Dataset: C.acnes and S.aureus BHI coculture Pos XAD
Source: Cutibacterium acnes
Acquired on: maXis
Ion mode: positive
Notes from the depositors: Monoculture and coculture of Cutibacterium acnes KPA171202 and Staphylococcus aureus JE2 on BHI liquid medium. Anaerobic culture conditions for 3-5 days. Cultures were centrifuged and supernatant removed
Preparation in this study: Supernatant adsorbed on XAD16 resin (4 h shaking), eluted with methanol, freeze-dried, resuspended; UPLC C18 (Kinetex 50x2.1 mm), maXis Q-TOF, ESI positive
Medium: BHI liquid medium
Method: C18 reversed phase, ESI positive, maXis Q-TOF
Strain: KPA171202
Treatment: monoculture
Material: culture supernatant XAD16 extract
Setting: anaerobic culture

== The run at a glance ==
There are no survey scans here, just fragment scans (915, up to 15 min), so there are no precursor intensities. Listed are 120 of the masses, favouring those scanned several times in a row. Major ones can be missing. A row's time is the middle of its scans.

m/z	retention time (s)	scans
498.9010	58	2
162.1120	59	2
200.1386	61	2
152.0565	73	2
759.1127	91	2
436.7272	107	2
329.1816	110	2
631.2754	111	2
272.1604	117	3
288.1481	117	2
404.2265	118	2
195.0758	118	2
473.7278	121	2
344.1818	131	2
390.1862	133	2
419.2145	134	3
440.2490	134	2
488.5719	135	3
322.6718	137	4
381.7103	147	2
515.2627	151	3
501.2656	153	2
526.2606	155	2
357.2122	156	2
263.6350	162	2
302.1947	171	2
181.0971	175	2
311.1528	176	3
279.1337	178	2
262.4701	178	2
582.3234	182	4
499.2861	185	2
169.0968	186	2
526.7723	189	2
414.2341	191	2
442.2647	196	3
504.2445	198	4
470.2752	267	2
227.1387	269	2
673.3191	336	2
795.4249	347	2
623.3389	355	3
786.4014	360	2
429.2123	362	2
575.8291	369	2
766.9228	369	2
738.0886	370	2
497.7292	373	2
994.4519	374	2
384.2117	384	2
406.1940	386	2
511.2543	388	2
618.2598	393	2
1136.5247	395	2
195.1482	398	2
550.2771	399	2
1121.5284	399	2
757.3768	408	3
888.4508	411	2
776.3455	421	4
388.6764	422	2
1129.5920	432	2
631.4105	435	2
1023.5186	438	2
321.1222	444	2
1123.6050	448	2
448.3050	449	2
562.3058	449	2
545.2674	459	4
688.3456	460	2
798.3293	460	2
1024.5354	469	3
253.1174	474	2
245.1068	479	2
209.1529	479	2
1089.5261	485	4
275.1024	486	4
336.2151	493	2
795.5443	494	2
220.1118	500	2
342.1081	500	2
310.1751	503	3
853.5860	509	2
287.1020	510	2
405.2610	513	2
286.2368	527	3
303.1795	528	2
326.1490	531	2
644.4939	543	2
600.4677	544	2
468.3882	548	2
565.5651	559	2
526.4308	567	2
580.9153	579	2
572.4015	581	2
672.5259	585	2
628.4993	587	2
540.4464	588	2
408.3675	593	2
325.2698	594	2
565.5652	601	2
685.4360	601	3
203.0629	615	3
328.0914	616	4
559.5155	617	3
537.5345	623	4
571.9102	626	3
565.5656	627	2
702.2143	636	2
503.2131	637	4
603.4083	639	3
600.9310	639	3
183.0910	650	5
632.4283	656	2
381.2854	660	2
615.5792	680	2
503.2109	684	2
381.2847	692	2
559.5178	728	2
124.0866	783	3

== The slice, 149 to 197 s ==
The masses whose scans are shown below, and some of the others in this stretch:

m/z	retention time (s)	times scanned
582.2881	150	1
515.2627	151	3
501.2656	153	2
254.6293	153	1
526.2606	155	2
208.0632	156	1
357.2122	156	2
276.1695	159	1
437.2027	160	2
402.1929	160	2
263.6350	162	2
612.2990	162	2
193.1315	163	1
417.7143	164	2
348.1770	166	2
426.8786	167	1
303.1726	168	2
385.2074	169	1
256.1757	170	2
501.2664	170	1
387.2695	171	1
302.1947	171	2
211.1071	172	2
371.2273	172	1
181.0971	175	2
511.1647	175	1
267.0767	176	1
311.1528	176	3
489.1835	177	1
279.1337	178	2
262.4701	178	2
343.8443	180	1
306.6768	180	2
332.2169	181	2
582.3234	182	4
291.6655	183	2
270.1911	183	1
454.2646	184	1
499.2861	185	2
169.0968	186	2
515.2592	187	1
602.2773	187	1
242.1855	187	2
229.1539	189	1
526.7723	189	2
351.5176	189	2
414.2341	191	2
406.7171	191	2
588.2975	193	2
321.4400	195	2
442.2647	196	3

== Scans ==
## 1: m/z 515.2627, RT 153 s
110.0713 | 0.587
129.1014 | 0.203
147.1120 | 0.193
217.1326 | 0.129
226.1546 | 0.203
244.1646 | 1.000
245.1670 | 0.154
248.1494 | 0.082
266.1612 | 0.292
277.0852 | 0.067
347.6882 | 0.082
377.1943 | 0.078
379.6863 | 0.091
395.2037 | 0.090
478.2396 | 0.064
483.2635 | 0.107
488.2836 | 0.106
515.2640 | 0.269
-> Low-mass fragments fit 147.1120 C6H15N2O2+, 110.0713 C5H8N3+. Possible markers: 110.0713 (histidine immonium).

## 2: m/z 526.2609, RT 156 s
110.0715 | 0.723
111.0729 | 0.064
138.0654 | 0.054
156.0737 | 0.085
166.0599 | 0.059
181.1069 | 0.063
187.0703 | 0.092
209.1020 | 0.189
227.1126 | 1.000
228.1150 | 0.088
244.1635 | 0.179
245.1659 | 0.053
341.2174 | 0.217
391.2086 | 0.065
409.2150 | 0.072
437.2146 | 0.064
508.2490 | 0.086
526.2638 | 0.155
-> [M+H]+ of C22H35N7O8; a weak lead is CC(C)CC(NC(=O)CNC(=O)C(N)CCC(=O)O)C(=O)NC(Cc1cnc[nH]1)C(=O)NC(C)C(=O)O or something close to it.
Annotated peaks:
- 526.2638 precursor
- 508.2490 C22H34N7O7+ (H2O lost)
- 437.2146 C19H29N6O6+ (C3H7NO2 lost)
- 187.0703 C7H11N2O4+
- 181.1069 C7H17O5+
- 138.0654 C6H8N3O+
- 110.0715 C5H8N3+
Chance of each structure for C22H35N7O8 [M+H]+:
- 0.24 CC(C)CC(NC(=O)CNC(=O)C(N)CCC(=O)O)C(=O)NC(Cc1cnc[nH]1)C(=O)NC(C)C(=O)O
- 0.03 CCC(C)C(NC(=O)CNC(=O)C(N)CCC(=O)O)C(=O)NC(Cc1cnc[nH]1)C(=O)NC(C)C(=O)O (in silico)
- 0.73 not listed

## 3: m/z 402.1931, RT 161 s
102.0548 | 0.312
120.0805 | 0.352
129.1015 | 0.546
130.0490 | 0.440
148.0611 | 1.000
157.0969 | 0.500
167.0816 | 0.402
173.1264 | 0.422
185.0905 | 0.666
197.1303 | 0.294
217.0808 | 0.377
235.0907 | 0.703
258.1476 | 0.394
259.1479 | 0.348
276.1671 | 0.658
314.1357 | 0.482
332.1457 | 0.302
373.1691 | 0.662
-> Low-mass fragments fit 167.0816 C8H11N2O2+, 157.0969 C7H13N2O2+, 130.0490 C5H8NO3+, 120.0805 C8H10N+, 102.0548 C4H8NO2+. Possible markers: 120.0805 (phenylalanine immonium).

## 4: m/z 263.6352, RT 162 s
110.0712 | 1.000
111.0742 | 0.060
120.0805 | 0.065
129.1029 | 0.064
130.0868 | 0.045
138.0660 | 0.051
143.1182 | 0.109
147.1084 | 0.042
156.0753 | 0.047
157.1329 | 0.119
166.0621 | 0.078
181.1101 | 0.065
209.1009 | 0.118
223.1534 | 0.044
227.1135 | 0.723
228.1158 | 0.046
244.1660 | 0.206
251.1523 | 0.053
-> No annotation.

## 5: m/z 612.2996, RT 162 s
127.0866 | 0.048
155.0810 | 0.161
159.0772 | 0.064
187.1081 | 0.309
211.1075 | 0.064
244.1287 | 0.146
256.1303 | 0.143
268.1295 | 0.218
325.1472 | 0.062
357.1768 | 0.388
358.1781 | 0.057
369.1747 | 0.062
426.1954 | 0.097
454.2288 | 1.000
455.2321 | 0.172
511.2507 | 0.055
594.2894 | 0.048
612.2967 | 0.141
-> Tentative composition C26H42N7O10+.
Annotated peaks:
- 612.2967 precursor
- 594.2894 C26H40N7O9+ (H2O lost)
- 511.2507 C22H35N6O8+
- 454.2288 C20H32N5O7+
- 369.1747 C15H29O10+
- 357.1768 C15H25N4O6+
- 325.1472 C9H21N6O7+
- 256.1303 C12H14N7+
- 244.1287 C10H18N3O4+
- 211.1075 C10H15N2O3+
- 187.1081 C8H15N2O3+
- 155.0810 C7H11N2O2+
- 127.0866 C6H11N2O+

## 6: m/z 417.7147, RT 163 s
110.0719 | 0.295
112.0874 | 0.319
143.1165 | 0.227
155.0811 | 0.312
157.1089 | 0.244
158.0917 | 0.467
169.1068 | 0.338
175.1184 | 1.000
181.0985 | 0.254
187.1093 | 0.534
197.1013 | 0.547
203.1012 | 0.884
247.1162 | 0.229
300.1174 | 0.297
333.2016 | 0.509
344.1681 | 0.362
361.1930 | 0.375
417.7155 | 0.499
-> Low-mass fragments fit 158.0917 C6H12N3O2+, 155.0811 C7H11N2O2+.

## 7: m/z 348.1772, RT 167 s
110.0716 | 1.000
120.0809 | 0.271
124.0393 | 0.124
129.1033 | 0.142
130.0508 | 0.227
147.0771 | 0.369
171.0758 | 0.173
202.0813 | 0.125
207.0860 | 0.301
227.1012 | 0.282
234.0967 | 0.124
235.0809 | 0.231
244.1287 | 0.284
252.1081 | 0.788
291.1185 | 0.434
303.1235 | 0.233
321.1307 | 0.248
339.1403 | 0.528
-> Low-mass fragments fit 171.0758 C7H11N2O3+, 124.0393 C6H6NO2+, 120.0809 C8H10N+. Possible markers: 120.0809 (phenylalanine immonium).

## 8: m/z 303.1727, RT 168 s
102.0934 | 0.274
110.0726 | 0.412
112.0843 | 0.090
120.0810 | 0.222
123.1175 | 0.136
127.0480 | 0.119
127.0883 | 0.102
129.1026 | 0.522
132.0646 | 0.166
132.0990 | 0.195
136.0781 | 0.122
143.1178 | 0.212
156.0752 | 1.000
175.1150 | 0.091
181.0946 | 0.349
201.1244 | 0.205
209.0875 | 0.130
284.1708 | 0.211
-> Low-mass fragments fit 143.1178 C7H15N2O+, 129.1026 C6H13N2O+.

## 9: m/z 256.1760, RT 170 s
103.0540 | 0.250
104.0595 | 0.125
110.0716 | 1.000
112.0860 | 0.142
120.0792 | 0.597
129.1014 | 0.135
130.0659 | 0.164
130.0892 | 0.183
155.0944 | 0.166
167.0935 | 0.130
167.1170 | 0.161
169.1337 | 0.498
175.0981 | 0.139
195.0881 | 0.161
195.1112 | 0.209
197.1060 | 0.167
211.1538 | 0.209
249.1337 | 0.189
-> Low-mass fragments fit 169.1337 C9H17N2O+.

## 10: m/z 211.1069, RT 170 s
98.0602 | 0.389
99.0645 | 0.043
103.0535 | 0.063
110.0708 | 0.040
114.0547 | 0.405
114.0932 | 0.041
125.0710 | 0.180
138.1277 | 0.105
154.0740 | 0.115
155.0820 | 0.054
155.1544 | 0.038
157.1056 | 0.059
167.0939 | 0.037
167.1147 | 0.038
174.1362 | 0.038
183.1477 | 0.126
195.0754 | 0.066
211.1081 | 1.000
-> Likely formula C10H14N2O3 ([M+H]+, ion C10H15N2O3+).
Annotated peaks:
- 211.1081 precursor
- 195.0754 C9H11N2O3+ (CH4 lost)
- 155.0820 C7H11N2O2+ (C3H4O lost)
- 154.0740 C7H10N2O2+•
- 125.0710 C6H9N2O+ (C4H6O2 lost)
- 114.0547 C5H8NO2+ (C5H7NO lost)
- 103.0535 C8H7+
- 98.0602 C5H8NO+
Chance of each structure for C10H14N2O3 [M+H]+:
- 0.36 Cyclic-Pro-hyp, O=C1C2CC(O)CN2C(=O)C2CCCN12
- 0.64 not listed

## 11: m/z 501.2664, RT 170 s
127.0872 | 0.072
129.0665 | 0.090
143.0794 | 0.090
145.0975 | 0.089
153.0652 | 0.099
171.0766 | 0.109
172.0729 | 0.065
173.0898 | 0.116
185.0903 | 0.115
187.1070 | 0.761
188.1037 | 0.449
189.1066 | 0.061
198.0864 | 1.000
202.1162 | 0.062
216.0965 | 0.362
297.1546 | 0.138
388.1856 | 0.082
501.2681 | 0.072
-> Tentative composition C21H37N6O8+.
Annotated peaks:
- 501.2681 precursor
- 388.1856 C20H26N3O5+
- 216.0965 C6H12N6O3+•
- 198.0864 C8H12N3O3+
- 187.1070 C8H15N2O3+
- 185.0903 C6H11N5O2+•
- 171.0766 C7H11N2O3+
- 153.0652 C7H9N2O2+
- 145.0975 C6H13N2O2+
- 129.0665 C5H9N2O2+
- 127.0872 C6H11N2O+

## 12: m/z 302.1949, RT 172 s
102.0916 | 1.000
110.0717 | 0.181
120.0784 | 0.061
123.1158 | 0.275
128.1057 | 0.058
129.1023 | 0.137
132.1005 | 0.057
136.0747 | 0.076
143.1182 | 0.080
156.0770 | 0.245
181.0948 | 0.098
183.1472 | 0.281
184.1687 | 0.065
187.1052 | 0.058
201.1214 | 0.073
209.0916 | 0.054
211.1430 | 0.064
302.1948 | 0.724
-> Tentative composition C15H28NO5+.
Annotated peaks:
- 302.1948 precursor
- 184.1687 C11H22NO+
- 136.0747 C8H10NO+
- 123.1158 C9H15+
- 102.0916 C5H12NO+
Chance of each structure for C15H27NO5 [M+H]+:
- 0.14 CCON1C(C)(C)CC(OC(=O)CCC(=O)O)CC1(C)C
- 0.07 CC1(C)CC(OC(=O)CCC(=O)O)CC(C)(C)N1CCO
- 0.79 not listed

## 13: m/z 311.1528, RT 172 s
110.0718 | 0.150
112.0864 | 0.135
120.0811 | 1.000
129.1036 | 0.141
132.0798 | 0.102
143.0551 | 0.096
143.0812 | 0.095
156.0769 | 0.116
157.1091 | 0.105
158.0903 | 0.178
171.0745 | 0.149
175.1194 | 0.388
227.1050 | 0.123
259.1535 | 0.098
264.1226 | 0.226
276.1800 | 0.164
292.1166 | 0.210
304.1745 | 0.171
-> Low-mass fragments fit 143.0812 C6H11N2O2+, 120.0811 C8H10N+, 112.0864 C5H10N3+. Possible markers: 120.0811 (phenylalanine immonium).

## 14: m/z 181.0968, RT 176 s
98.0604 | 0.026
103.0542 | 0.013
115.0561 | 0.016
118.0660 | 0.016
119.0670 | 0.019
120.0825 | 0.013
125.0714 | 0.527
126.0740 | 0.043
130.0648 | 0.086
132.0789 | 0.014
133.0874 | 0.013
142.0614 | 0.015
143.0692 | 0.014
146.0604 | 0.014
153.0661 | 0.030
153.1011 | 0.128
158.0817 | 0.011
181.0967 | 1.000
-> Tentative composition C9H13N2O2+. This scan alone may not settle the call.
Annotated peaks:
- 181.0967 precursor
- 153.1011 C8H13N2O+ (CO lost)
- 153.0661 C7H9N2O2+ (C2H4 lost)
- 125.0714 C6H9N2O+ (C3H4O lost)
- 98.0604 C5H8NO+ (C4H5NO lost)

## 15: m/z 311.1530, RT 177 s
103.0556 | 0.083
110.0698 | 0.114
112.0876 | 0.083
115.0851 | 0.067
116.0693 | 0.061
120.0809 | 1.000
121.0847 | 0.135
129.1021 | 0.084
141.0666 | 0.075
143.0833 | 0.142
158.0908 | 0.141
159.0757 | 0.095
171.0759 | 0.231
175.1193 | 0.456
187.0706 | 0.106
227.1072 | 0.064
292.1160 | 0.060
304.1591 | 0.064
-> Low-mass fragments fit 129.1021 C6H13N2O+, 120.0809 C8H10N+. Possible markers: 120.0809 (phenylalanine immonium).

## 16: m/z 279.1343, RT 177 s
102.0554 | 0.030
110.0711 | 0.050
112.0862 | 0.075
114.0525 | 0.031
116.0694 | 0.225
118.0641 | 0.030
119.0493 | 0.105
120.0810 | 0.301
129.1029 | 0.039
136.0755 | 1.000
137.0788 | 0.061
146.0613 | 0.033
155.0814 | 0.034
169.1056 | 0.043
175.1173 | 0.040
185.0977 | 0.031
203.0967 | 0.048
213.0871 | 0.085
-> [M+H]+ of C14H18N2O4; a weak lead is tyrosyl-proline, NC(Cc1ccc(O)cc1)C(=O)N1CCCC1C(=O)O or something close to it. This scan alone may not settle the call.
Annotated peaks:
- 213.0871 C9H13N2O4+ (C5H6 lost)
- 136.0755 C8H10NO+
- 120.0810 C8H10N+
- 119.0493 C8H7O+
Chance of each structure for C14H18N2O4 [M+H]+:
- 0.36 tyrosyl-proline, NC(Cc1ccc(O)cc1)C(=O)N1CCCC1C(=O)O
- 0.64 not listed

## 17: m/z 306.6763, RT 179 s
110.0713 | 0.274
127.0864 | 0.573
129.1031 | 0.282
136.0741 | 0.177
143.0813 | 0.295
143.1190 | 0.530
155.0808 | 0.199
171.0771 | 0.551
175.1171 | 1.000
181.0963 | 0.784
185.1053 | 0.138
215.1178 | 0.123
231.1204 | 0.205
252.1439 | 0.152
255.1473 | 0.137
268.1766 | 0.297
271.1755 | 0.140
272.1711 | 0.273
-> Unknown.

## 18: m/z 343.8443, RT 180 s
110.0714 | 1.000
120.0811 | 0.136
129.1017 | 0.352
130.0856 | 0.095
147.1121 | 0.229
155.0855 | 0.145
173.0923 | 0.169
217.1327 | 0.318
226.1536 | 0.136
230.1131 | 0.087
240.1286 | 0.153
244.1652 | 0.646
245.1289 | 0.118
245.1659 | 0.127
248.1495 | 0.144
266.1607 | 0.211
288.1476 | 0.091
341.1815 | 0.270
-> Low-mass fragments fit 120.0811 C8H10N+.

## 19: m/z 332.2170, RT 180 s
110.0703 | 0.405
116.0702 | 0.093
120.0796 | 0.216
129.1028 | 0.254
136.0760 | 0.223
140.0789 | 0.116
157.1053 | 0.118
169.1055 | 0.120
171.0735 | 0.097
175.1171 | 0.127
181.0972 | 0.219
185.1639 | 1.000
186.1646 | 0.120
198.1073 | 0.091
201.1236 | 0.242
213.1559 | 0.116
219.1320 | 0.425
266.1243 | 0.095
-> Tentative composition C15H30N3O5+.
Annotated peaks:
- 201.1236 C9H17N2O3+
- 198.1073 C5H16N3O5+
- 185.1639 C10H21N2O+
- 181.0972 C9H13N2O2+
- 136.0760 C8H10NO+
- 129.1028 C6H13N2O+
- 116.0702 C5H10NO2+
- 110.0703 C5H8N3+

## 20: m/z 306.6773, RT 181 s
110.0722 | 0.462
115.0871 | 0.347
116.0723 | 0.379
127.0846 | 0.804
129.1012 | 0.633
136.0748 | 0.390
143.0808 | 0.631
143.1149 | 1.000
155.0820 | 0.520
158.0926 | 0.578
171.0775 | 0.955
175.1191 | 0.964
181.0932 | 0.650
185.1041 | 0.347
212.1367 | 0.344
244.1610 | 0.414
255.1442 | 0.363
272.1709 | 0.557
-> Not annotated.

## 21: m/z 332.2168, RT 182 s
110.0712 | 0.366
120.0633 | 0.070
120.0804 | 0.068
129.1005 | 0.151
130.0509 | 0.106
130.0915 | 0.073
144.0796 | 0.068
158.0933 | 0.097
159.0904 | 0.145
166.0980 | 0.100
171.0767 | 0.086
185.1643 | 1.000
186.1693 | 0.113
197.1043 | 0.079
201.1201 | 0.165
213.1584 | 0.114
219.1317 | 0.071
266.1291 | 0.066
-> Tentative composition C15H30N3O5+.
Annotated peaks:
- 185.1643 C10H21N2O+
- 171.0767 C7H11N2O3+
- 166.0980 C8H12N3O+
- 144.0796 C10H10N+
- 120.0804 C8H10N+
- 110.0712 C5H8N3+

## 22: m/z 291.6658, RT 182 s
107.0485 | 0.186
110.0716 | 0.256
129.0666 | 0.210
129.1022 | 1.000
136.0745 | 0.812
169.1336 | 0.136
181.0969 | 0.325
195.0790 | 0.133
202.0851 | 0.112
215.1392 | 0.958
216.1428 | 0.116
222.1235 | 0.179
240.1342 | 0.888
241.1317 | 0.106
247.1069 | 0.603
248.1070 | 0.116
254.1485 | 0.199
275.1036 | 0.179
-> Not annotated.

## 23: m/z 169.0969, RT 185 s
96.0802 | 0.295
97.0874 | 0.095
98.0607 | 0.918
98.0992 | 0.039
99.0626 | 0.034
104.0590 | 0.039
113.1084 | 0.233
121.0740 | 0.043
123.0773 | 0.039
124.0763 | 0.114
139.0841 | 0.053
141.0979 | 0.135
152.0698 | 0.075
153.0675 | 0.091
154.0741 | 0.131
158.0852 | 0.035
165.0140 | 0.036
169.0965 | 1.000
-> Likely formula C8H12N2O2 ([M+H]+, ion C8H13N2O2+). This scan alone may not settle the call.
Annotated peaks:
- 169.0965 precursor
- 154.0741 C7H10N2O2+•
- 152.0698 C8H10NO2+ (NH3 lost)
- 124.0763 C7H10NO+ (CH3NO lost)
- 98.0607 C5H8NO+ (C3H5NO lost)
- 96.0802 C6H10N+ (C2H3NO2 lost)
Chance of each structure for C8H12N2O2 [M+H]+:
- 0.47 Cyclo(-Ala-Pro), CC1N=C(O)C2CCCN2C1=O
- 0.08 3-methyl-6-propan-2-ylidenepiperazine-2,5-dione, CC(C)=C1NC(=O)C(C)NC1=O
- 0.03 CC1C(=O)NC(=O)C2CCCN12
- 0.42 not listed

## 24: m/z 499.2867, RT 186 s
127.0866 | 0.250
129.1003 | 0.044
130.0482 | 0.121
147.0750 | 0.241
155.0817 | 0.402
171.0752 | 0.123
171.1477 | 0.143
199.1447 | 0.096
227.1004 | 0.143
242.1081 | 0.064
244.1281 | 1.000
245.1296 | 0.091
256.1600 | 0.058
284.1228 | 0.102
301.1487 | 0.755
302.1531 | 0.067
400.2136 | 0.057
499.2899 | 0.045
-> Likely formula C22H38N6O7 ([M+H]+, ion C22H39N6O7+). Class: Polypeptides.
Annotated peaks:
- 499.2899 precursor
- 284.1228 C12H18N3O5+
- 244.1281 C10H18N3O4+
- 242.1081 C5H16N5O6+
- 199.1447 C10H19N2O2+
- 171.0752 C5H9N5O2+•
- 155.0817 C7H11N2O2+
- 127.0866 C6H11N2O+
Chance of each structure for C22H38N6O7 [M+H]+:
- 0.17 CC(C)C(N)C(=O)NC(C(=O)NCC(=O)N1CCCC1C(=O)NC(CCC(N)=O)C(=O)O)C(C)C (in silico)
- 0.83 not listed

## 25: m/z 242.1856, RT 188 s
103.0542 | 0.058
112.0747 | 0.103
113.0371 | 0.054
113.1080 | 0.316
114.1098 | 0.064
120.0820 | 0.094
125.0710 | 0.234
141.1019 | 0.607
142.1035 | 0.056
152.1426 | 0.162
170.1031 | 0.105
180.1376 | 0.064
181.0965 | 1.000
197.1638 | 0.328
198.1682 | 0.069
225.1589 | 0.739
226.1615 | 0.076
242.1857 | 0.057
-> Likely formula C12H23N3O2 ([M+H]+, ion C12H24N3O2+).
Annotated peaks:
- 242.1857 precursor
- 225.1589 C12H21N2O2+ (NH3 lost)
- 197.1638 C11H21N2O+ (CH3NO lost)
- 180.1376 C11H18NO+ (CH6N2O lost)
- 152.1426 C10H18N+ (C2H6N2O2 lost)
- 141.1019 C7H13N2O+
- 125.0710 C6H9N2O+
- 113.1080 C6H13N2+
- 112.0747 C6H10NO+
- 103.0542 C8H7+
Chance of each structure for C12H23N3O2 [M+H]+:
- 0.25 3-(4-aminobutyl)-6-(2-methylpropyl)piperazine-2,5-dione, CC(C)CC1NC(=O)C(CCCCN)NC1=O
- 0.06 3-(4-aminobutyl)-6-[(2S)-butan-2-yl]piperazine-2,5-dione, CCC(C)C1NC(=O)C(CCCCN)NC1=O (in silico)
- 0.69 not listed

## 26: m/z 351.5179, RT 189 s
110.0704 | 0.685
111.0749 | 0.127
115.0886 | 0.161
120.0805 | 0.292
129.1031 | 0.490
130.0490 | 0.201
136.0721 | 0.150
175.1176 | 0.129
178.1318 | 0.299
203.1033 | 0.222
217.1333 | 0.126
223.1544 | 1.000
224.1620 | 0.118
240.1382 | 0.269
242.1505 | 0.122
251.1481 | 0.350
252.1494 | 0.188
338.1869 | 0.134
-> Low-mass fragments fit 120.0805 C8H10N+. Possible markers: 120.0805 (phenylalanine immonium).

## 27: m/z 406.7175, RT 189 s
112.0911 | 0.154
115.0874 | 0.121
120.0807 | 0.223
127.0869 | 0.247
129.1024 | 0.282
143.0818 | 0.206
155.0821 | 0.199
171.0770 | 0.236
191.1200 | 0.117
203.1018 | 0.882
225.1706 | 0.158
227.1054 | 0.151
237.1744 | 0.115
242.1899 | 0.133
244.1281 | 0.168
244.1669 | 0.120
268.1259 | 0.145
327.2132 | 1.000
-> Low-mass fragments fit 143.0818 C6H11N2O2+, 129.1024 C6H13N2O+, 127.0869 C6H11N2O+, 120.0807 C8H10N+. Possible markers: 120.0807 (phenylalanine immonium).

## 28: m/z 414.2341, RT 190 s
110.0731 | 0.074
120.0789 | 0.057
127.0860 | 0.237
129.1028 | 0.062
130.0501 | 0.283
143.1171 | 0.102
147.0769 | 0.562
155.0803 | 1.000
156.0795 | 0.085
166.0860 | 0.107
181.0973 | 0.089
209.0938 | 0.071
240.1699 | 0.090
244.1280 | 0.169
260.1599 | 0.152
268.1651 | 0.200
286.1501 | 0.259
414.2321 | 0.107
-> [M+H]+ of C18H31N5O6; a weak lead is CC(C)CC(NC(=O)CNC(=O)C1CCCN1)C(=O)NC(CCC(N)=O)C(=O)O or something close to it. Class: Polypeptides.
Annotated peaks:
- 414.2321 precursor
- 286.1501 C11H20N5O4+
- 268.1651 C13H22N3O3+
- 260.1599 C11H22N3O4+
- 244.1280 C10H18N3O4+
- 240.1699 C12H22N3O2+
- 181.0973 C9H13N2O2+
- 166.0860 C9H12NO2+
- 155.0803 C5H9N5O+•
- 147.0769 C5H11N2O3+
- 143.1171 C7H15N2O+
- 130.0501 C5H8NO3+
- 129.1028 C6H13N2O+
- 127.0860 C6H11N2O+
Chance of each structure for C18H31N5O6 [M+H]+:
- 0.19 CC(C)CC(NC(=O)CNC(=O)C1CCCN1)C(=O)NC(CCC(N)=O)C(=O)O
- 0.05 CCC(C)C(NC(=O)CNC(=O)C1CCCN1)C(=O)NC(CCC(N)=O)C(=O)O (in silico)
- 0.76 not listed

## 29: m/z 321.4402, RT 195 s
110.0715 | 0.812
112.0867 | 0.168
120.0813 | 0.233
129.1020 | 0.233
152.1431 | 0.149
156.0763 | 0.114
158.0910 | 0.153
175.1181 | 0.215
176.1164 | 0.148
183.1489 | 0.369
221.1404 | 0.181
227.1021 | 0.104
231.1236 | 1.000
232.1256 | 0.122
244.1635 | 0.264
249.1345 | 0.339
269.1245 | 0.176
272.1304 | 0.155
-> Low-mass fragments fit 120.0813 C8H10N+, 112.0867 C5H10N3+. Possible markers: 120.0813 (phenylalanine immonium).

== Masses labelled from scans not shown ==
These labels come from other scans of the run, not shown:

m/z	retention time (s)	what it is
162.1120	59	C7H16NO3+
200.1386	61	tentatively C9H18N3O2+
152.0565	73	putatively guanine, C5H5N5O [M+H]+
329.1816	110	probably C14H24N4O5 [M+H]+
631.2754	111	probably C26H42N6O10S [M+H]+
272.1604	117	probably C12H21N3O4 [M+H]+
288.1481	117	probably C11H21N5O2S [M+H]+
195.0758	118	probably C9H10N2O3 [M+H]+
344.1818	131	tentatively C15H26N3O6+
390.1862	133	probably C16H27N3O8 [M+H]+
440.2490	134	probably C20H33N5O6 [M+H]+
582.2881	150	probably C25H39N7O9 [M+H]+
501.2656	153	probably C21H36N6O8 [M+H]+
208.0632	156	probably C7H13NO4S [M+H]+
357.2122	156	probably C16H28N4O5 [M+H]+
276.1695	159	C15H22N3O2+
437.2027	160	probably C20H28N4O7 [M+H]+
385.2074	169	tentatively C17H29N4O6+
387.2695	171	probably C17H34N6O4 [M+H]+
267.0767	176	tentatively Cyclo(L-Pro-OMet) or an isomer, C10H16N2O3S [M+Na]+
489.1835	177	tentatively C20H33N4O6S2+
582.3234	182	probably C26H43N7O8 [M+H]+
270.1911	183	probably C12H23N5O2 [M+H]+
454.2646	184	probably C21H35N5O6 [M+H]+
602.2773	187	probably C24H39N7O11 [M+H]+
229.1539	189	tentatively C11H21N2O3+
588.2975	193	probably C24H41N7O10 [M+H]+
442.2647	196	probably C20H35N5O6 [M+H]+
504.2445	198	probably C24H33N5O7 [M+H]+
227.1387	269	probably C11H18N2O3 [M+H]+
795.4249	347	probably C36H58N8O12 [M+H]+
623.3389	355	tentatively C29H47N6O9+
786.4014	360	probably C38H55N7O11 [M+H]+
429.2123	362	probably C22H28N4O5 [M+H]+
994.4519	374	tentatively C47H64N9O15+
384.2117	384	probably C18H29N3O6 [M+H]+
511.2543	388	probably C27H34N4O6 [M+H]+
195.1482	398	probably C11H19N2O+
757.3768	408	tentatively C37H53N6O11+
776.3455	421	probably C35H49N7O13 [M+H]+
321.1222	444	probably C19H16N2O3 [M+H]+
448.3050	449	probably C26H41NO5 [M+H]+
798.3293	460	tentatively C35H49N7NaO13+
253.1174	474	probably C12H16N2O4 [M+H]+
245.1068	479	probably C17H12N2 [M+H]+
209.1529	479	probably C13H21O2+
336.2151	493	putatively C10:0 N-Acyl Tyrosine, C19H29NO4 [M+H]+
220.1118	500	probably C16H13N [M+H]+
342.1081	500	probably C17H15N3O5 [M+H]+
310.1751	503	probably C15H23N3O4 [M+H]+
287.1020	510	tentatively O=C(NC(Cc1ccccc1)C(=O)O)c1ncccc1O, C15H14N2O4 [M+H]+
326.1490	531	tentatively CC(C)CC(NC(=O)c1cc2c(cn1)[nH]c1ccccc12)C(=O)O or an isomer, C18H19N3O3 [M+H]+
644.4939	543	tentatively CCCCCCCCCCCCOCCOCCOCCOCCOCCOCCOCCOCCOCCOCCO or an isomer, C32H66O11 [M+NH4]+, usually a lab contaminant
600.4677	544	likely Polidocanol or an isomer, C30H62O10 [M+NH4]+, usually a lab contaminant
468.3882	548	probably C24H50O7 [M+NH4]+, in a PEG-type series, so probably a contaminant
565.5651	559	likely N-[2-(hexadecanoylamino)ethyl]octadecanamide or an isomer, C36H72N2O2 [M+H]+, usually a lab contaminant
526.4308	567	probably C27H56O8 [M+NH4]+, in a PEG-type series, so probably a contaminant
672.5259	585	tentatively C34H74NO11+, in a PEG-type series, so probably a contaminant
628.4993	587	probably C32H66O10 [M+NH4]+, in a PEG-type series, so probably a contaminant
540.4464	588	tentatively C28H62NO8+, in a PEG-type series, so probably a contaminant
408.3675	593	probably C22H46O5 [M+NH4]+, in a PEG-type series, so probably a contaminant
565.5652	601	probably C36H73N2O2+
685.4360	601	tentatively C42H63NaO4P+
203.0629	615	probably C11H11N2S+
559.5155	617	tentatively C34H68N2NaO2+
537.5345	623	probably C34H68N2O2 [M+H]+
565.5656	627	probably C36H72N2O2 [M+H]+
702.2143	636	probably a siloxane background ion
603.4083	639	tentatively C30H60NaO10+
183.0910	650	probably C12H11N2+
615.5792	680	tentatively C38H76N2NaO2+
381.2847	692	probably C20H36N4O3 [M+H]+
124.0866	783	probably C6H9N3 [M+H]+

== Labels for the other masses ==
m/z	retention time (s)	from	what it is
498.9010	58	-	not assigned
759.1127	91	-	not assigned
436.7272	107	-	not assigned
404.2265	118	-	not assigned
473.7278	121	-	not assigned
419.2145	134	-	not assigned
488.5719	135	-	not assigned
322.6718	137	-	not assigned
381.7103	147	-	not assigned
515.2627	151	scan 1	not assigned
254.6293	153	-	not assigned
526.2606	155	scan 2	tentatively CC(C)CC(NC(=O)CNC(=O)C(N)CCC(=O)O)C(=O)NC(Cc1cnc[nH]1)C(=O)NC(C)C(=O)O or an isomer, C22H35N7O8 [M+H]+
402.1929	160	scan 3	not assigned
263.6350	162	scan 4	not assigned
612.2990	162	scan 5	tentatively C26H42N7O10+
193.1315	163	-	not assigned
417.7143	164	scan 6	not assigned
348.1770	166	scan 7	not assigned
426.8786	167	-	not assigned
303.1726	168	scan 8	not assigned
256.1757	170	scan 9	not assigned
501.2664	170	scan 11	tentatively C21H37N6O8+
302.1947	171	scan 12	tentatively C15H28NO5+
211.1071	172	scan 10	probably C10H14N2O3 [M+H]+
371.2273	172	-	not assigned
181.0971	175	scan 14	tentatively C9H13N2O2+
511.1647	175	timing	probably [2M+Na]+ of the molecule that gives 267.0767 (tentatively Cyclo(L-Pro-OMet) or an isomer)
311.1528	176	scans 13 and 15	not assigned
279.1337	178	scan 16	tentatively tyrosyl-proline or an isomer, C14H18N2O4 [M+H]+
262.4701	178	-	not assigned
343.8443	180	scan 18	not assigned
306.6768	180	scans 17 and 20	not assigned
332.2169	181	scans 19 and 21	tentatively C15H30N3O5+
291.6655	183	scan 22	not assigned
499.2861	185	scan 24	probably C22H38N6O7 [M+H]+
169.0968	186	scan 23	probably C8H12N2O2 [M+H]+
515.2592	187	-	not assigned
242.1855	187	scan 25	probably C12H23N3O2 [M+H]+
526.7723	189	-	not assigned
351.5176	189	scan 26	not assigned
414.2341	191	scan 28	tentatively CC(C)CC(NC(=O)CNC(=O)C1CCCN1)C(=O)NC(CCC(N)=O)C(=O)O or an isomer, C18H31N5O6 [M+H]+
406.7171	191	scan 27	not assigned
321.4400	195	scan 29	not assigned
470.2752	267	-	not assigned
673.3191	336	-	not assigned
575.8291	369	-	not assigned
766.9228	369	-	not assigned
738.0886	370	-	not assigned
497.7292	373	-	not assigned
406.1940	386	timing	probably [M+Na]+ of the molecule that gives 384.2117 (C18H29N3O6)
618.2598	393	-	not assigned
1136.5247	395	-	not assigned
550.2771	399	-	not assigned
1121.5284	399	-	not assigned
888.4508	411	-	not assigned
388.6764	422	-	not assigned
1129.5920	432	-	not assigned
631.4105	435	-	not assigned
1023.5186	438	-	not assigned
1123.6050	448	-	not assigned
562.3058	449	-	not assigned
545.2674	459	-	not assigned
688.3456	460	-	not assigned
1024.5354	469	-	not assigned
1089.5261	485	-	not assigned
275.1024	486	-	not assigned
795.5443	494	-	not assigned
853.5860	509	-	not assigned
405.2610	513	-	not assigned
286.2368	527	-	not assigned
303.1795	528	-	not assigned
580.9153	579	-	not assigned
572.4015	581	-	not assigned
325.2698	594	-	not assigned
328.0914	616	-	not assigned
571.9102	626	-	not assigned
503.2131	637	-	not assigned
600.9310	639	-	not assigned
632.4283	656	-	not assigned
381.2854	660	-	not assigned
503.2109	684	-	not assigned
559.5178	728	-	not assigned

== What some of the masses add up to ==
- At 176 s, 2 masses probably come from one molecule, tentatively Cyclo(L-Pro-OMet) or an isomer (C10H16N2O3S): 267.0767 [M+Na]+ and 511.1647 [2M+Na]+.
- At 384 s, 2 masses probably come from one molecule, C18H29N3O6: 384.2117 [M+H]+ and 406.1940 [M+Na]+.